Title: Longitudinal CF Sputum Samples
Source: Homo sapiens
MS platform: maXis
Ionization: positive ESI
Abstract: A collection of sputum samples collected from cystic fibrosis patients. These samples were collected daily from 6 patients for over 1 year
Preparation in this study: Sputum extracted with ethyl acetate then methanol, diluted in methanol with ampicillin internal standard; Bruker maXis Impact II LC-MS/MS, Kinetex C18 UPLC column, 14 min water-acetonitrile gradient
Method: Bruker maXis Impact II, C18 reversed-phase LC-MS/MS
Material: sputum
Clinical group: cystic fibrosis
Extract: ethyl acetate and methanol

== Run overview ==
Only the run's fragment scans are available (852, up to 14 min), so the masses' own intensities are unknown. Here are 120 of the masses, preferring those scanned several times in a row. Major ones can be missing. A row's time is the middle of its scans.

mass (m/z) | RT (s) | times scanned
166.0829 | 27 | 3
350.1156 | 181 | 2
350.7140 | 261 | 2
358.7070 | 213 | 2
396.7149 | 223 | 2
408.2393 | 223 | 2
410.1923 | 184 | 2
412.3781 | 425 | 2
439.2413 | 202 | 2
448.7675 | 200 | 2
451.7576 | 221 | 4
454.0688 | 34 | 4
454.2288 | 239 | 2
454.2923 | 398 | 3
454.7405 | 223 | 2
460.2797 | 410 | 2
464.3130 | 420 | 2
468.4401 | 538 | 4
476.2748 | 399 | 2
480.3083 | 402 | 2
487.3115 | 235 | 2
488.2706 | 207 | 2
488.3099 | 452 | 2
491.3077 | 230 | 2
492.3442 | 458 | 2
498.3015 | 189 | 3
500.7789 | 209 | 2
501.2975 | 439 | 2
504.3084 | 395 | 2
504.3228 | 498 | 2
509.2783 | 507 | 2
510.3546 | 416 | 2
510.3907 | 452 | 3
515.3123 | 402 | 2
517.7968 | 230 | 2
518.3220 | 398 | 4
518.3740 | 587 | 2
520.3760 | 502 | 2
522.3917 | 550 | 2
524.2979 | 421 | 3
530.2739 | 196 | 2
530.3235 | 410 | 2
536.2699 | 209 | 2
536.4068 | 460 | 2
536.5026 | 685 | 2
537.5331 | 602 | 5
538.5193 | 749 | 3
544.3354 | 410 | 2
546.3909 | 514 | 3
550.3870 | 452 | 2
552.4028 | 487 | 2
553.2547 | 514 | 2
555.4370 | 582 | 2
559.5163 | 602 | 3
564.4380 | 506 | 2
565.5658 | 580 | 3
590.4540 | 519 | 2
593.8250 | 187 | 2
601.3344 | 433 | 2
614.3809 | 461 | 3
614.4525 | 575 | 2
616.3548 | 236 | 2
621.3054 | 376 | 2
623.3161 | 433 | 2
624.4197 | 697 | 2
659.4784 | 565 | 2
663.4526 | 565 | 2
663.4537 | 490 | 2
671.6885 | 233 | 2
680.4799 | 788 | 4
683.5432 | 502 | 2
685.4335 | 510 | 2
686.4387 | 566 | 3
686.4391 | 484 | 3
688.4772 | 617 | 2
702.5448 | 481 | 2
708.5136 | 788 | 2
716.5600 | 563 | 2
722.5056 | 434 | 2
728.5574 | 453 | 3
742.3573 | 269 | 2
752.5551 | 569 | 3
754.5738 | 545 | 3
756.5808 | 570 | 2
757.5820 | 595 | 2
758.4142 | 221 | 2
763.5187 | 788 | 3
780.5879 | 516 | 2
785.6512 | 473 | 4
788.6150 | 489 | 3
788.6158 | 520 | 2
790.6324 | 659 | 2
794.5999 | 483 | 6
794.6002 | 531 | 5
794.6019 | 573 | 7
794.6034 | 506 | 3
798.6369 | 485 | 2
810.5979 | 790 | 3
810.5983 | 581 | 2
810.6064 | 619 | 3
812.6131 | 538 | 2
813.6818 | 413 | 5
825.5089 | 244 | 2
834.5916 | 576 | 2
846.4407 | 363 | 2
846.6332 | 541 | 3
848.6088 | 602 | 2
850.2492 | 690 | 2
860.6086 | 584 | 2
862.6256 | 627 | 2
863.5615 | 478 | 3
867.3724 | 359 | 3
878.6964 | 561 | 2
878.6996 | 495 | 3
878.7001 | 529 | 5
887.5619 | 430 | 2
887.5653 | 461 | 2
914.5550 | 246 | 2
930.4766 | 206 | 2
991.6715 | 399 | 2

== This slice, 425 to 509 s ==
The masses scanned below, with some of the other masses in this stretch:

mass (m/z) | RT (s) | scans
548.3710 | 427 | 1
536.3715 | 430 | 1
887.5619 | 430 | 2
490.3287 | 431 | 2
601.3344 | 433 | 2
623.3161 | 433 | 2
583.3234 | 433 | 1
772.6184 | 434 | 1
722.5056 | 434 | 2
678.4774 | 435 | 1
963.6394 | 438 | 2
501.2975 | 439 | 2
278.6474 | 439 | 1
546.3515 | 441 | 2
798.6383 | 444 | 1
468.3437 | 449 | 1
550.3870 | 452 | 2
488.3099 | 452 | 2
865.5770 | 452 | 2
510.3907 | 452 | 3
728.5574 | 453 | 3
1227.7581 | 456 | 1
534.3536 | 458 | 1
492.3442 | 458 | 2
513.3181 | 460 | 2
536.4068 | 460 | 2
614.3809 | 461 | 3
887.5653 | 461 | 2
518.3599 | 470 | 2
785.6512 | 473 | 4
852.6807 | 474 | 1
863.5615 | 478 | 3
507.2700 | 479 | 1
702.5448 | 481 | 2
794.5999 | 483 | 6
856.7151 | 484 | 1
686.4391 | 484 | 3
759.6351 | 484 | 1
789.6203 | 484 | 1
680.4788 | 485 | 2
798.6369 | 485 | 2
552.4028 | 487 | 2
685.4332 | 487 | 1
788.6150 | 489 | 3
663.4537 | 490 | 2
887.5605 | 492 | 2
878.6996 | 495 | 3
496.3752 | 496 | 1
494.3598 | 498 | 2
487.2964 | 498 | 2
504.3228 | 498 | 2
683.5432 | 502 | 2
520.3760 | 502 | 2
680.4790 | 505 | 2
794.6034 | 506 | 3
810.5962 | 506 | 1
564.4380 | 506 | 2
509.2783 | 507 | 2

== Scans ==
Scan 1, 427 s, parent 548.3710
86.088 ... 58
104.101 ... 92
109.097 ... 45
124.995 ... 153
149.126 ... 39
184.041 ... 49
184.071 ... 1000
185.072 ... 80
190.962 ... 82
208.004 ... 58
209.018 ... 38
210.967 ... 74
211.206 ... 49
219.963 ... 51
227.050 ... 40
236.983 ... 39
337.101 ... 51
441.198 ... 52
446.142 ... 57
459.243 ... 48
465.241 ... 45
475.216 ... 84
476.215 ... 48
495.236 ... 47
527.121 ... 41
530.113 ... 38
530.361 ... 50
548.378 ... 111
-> The ion is C28H55NO7P+.
Peak assignments:
- 211.206: C14H27O+
- 530.361: C28H53NO6P+ (H2O lost)

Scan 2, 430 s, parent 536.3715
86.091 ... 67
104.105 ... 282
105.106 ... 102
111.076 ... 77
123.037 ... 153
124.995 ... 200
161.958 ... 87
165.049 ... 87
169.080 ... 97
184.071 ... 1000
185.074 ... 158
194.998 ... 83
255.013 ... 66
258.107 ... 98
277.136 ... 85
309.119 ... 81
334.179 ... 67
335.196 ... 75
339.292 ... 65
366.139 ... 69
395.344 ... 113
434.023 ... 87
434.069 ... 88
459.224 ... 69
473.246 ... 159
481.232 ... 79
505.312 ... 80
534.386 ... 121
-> The ion is C27H55NO7P+. Likely class: Glycerophospholipids.
Peak assignments:
- 161.958: C3HNO5P+
- 258.107: C8H21NO6P+
- 334.179: C15H29NO5P+
- 335.196: C16H32O5P+

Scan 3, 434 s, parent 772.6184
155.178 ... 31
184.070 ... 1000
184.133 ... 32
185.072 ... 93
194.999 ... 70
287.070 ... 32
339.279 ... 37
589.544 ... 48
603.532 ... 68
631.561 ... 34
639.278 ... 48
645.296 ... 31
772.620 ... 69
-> The ion is C44H87NO7P+.

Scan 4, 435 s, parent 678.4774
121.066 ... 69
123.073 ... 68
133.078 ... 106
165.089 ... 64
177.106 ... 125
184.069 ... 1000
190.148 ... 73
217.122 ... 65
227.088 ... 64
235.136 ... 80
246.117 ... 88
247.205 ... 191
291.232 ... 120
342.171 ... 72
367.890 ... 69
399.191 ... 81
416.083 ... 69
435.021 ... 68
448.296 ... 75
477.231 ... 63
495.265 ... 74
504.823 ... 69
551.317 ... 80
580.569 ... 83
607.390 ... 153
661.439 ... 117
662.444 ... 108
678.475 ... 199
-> Tentative composition C35H68NO11+. A better scan would help confirm this. Much of the strong signal is not assigned to this ion.

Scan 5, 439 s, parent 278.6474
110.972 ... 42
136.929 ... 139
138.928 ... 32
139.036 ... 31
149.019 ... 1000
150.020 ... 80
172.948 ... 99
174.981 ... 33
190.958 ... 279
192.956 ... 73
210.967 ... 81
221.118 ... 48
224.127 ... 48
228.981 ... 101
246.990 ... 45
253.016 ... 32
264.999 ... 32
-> Likely inorganic or metal-containing ion.

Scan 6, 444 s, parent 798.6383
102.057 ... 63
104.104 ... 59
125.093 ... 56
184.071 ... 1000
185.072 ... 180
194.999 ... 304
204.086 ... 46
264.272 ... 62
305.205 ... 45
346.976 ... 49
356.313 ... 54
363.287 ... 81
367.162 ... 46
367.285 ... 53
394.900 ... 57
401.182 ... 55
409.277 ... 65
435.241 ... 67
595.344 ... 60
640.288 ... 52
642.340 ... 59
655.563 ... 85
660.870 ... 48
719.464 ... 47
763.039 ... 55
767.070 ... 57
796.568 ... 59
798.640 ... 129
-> ether phosphatidylcholine; PC O-38:3; C46H88NO7P; [M+H]+.
Peak assignments:
- 356.313: C21H42NO3+
- 363.287: C23H39O3+
- 367.285: C22H39O4+
- 655.563: C43H75O4+
- 798.640: precursor

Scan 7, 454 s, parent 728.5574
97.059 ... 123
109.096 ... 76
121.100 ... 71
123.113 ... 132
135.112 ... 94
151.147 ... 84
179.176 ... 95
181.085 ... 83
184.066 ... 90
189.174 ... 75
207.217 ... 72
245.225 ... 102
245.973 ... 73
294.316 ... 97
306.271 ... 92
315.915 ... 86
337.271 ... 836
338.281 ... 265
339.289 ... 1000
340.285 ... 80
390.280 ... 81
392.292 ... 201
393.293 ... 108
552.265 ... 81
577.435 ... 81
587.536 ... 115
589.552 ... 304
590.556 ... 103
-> A weak lead: PE O-36:3, C41H78NO7P, [M+H]+.
Peak assignments:
- 121.100: C9H13+
- 151.147: C11H19+
- 181.085: C10H13O3+
- 245.225: C18H29+
- 294.316: C20H40N+
- 337.271: C21H37O3+
- 339.289: C21H39O3+
- 390.280: C27H36NO+
- 587.536: C39H71O3+
- 589.552: C39H73O3+

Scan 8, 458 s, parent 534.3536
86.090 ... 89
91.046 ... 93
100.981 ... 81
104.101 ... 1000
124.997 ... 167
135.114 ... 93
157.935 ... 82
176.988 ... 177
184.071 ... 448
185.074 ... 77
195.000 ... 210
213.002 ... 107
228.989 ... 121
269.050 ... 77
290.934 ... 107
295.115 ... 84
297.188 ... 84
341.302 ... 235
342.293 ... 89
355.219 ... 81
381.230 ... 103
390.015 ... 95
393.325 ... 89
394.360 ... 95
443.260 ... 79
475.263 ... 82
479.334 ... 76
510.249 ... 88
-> Tentative composition C27H53NO7P+.

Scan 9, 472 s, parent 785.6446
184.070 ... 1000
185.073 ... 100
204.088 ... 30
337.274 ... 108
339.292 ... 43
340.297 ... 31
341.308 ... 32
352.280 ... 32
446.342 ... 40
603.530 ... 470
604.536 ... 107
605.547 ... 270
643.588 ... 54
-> The ion is C45H90N2O6P+. A better scan would help confirm this.

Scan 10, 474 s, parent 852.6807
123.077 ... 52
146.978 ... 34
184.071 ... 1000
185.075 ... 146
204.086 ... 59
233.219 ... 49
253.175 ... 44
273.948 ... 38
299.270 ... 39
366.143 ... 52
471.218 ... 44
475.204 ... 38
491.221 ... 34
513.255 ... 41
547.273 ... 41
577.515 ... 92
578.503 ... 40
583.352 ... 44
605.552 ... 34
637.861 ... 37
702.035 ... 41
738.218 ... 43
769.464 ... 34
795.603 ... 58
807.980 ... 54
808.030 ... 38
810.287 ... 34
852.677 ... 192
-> Probably PC O-42:4, C50H94NO7P, as [M+H]+.
Peak assignments:
- 577.515: C37H69O4+
- 852.677: precursor

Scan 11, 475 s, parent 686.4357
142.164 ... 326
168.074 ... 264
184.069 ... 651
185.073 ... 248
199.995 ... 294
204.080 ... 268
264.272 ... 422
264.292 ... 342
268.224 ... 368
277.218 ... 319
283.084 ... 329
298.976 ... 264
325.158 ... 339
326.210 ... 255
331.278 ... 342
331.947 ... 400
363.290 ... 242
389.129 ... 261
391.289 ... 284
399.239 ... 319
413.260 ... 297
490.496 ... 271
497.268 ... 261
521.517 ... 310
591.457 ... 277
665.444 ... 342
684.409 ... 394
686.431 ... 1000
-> Tentative composition C36H65NO9P+. A better scan would help confirm this.

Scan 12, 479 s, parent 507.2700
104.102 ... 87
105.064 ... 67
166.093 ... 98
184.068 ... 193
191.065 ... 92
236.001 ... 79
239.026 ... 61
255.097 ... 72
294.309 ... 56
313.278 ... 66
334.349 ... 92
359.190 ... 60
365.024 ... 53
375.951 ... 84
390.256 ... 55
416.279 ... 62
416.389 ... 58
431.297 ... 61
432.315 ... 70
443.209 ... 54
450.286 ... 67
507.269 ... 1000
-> The ion is C22H45NaO9P+. A better scan would help confirm this.

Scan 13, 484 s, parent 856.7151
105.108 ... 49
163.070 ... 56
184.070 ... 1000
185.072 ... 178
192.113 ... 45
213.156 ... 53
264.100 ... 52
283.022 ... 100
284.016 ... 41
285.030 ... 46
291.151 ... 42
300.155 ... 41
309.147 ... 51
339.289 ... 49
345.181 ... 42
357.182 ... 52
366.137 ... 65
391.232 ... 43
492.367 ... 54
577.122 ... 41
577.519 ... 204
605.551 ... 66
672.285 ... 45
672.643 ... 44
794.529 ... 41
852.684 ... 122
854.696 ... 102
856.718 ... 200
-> Tentative composition C50H99NO7P+.

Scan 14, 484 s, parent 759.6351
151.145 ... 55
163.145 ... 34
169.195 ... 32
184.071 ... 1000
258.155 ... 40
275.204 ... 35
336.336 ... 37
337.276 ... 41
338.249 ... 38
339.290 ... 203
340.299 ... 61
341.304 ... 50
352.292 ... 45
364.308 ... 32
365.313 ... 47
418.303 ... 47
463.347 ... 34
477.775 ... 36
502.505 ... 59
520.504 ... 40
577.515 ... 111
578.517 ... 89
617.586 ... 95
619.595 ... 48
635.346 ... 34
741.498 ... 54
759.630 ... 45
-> Fragments are those of a sphingomyelin. Mass fits SM 38:1;O2, C43H87N2O6P, as [M+H]+.
Peak assignments:
- 340.299: C24H38N+
- 365.313: C22H41N2O2+
- 759.630: precursor

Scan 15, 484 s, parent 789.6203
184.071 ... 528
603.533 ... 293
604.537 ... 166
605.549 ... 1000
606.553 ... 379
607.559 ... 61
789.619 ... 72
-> Probably PC 36:1, C44H86NO8P, as [M+H]+. What was isolated is the M+1 isotope of that ion.

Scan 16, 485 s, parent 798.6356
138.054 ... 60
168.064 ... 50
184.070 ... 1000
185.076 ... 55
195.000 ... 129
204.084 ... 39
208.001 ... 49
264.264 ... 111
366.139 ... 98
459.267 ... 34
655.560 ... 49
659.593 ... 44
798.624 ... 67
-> The ion is C46H89NO7P+.

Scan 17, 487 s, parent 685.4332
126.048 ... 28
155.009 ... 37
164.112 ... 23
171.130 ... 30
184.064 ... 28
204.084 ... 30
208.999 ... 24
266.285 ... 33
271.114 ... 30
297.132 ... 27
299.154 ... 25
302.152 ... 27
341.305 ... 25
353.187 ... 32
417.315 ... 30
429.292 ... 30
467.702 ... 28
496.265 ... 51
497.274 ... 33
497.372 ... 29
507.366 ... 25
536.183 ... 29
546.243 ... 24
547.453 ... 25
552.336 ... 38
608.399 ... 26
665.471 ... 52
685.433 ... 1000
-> Tentative composition C42H63NaO4P+. Another ion of the same compound would help confirm this.

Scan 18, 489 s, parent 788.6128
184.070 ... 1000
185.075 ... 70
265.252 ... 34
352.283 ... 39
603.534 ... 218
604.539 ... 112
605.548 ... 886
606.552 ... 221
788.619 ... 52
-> The ion is C44H87NO8P+.

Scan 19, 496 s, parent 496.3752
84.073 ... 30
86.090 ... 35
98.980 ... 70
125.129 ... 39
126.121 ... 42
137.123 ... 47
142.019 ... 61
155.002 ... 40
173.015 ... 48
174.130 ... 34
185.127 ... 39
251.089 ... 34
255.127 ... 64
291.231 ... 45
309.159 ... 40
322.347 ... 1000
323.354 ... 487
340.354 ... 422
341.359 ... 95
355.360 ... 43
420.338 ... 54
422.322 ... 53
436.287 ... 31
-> Likely formula C25H54NO6P ([M+H]+, ion C25H55NO6P+).
Peak assignments:
- 322.347: C22H44N+
- 340.354: C22H46NO+

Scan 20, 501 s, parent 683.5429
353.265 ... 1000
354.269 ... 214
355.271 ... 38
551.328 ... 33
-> The ion is C38H76NaO8+.

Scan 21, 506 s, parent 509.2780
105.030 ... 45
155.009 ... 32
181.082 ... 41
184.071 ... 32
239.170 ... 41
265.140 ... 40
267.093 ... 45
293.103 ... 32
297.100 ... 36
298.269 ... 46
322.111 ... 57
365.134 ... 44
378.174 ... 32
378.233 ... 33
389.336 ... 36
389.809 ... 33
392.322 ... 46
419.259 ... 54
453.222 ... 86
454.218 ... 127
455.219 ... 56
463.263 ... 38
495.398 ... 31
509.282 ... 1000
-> Tentative composition C29H43NaO4P+. Another ion of the same compound would help confirm this.

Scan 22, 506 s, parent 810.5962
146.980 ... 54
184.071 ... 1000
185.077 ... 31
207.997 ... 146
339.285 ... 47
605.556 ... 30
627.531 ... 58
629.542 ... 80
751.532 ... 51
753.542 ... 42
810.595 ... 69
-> The ion is C44H86NNaO8P+.
Peak assignments:
- 207.997: C3H8NNaO6P+
- 753.542: C41H79NaO8P+ (C3H7N lost)
- 810.595: precursor

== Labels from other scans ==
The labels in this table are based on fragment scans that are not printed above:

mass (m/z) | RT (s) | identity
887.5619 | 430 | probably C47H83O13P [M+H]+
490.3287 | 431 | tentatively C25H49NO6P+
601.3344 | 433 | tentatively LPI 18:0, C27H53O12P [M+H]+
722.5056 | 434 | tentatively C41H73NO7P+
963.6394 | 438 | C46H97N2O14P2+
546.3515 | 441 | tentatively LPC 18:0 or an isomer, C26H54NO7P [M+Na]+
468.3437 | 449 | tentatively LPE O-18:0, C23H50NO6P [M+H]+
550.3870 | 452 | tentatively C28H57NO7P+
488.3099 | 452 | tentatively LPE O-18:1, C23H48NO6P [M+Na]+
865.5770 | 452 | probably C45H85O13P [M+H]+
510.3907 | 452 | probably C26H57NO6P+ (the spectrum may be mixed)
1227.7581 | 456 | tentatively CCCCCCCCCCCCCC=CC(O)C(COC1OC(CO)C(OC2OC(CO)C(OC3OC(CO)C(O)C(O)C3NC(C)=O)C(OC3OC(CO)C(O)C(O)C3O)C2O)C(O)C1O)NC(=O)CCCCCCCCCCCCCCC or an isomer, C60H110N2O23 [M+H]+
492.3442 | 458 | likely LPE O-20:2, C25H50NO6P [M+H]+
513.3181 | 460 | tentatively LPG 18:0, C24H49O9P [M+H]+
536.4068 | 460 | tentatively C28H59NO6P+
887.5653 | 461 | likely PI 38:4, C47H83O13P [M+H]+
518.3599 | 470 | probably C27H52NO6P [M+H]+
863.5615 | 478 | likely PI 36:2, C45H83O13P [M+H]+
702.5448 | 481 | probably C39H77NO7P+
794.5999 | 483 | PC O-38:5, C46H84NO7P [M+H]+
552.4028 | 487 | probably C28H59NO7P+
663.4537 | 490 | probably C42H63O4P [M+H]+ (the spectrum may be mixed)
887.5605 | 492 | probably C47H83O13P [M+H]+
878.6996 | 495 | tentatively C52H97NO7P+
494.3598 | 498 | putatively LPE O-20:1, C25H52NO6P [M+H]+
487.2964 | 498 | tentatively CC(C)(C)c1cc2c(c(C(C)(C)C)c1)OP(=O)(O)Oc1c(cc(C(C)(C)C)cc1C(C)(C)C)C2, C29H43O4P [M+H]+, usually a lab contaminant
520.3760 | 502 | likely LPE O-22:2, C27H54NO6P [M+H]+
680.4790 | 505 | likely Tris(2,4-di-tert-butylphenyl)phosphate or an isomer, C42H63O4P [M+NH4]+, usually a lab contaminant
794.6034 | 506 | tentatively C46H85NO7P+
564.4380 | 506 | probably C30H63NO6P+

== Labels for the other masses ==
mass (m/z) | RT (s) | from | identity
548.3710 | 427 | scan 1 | C28H55NO7P+
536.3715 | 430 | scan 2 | C27H55NO7P+
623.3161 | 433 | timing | probably [M+Na]+ of the molecule that gives 601.3344 (tentatively LPI 18:0)
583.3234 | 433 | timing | probably [M+H-H2O]+ of the molecule that gives 601.3344 (tentatively LPI 18:0)
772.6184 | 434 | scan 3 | probably C44H87NO7P+
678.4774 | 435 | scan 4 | tentatively C35H68NO11+ (the spectrum may be mixed)
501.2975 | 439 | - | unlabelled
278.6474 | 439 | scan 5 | probably an inorganic or metal-containing ion
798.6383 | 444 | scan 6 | PC O-38:3, C46H88NO7P [M+H]+
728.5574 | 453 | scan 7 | tentatively PE O-36:3, C41H78NO7P [M+H]+
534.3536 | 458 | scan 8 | tentatively C27H53NO7P+
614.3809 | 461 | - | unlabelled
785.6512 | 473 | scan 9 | probably C45H90N2O6P+
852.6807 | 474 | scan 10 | likely PC O-42:4, C50H94NO7P [M+H]+
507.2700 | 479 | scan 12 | probably C22H45NaO9P+
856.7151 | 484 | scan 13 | tentatively C50H99NO7P+
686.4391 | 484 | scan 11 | tentatively C36H65NO9P+
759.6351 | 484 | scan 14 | SM 38:1;O2, C43H87N2O6P [M+H]+
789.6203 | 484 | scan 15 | perhaps an isotope peak of C44H87NO8P+
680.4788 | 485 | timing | probably [M+NH4]+ of the molecule that gives 663.4537 (C42H63O4P)
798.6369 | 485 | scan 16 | probably C46H89NO7P+
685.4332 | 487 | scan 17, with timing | probably [M+Na]+ of the molecule that gives 663.4537 (C42H63O4P)
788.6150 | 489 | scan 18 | probably C44H87NO8P+
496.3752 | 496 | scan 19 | probably C25H54NO6P [M+H]+
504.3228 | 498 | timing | probably [M+NH4]+ of the molecule that gives 487.2964 (C29H43O4P), usually a lab contaminant
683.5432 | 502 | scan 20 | C38H76NaO8+
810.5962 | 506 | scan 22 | C44H86NNaO8P+
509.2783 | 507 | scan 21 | tentatively C29H43NaO4P+

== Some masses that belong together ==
- At 433 s, 3 masses probably come from one molecule, tentatively LPI 18:0 (C27H53O12P): 601.3344 [M+H]+, 623.3161 [M+Na]+ and 583.3234 [M+H-H2O]+.
- At 490 s, 3 masses probably come from one molecule, C42H63O4P: 663.4537 [M+H]+, 685.4332 [M+Na]+ and 680.4788 [M+NH4]+.
- At 498 s, 2 masses probably come from one molecule, tentatively CC(C)(C)c1cc2c(c(C(C)(C)C)c1)OP(=O)(O)Oc1c(cc(C(C)(C)C)cc1C(C)(C)C)C2 (C29H43O4P), usually a lab contaminant: 487.2964 [M+H]+ and 504.3228 [M+NH4]+.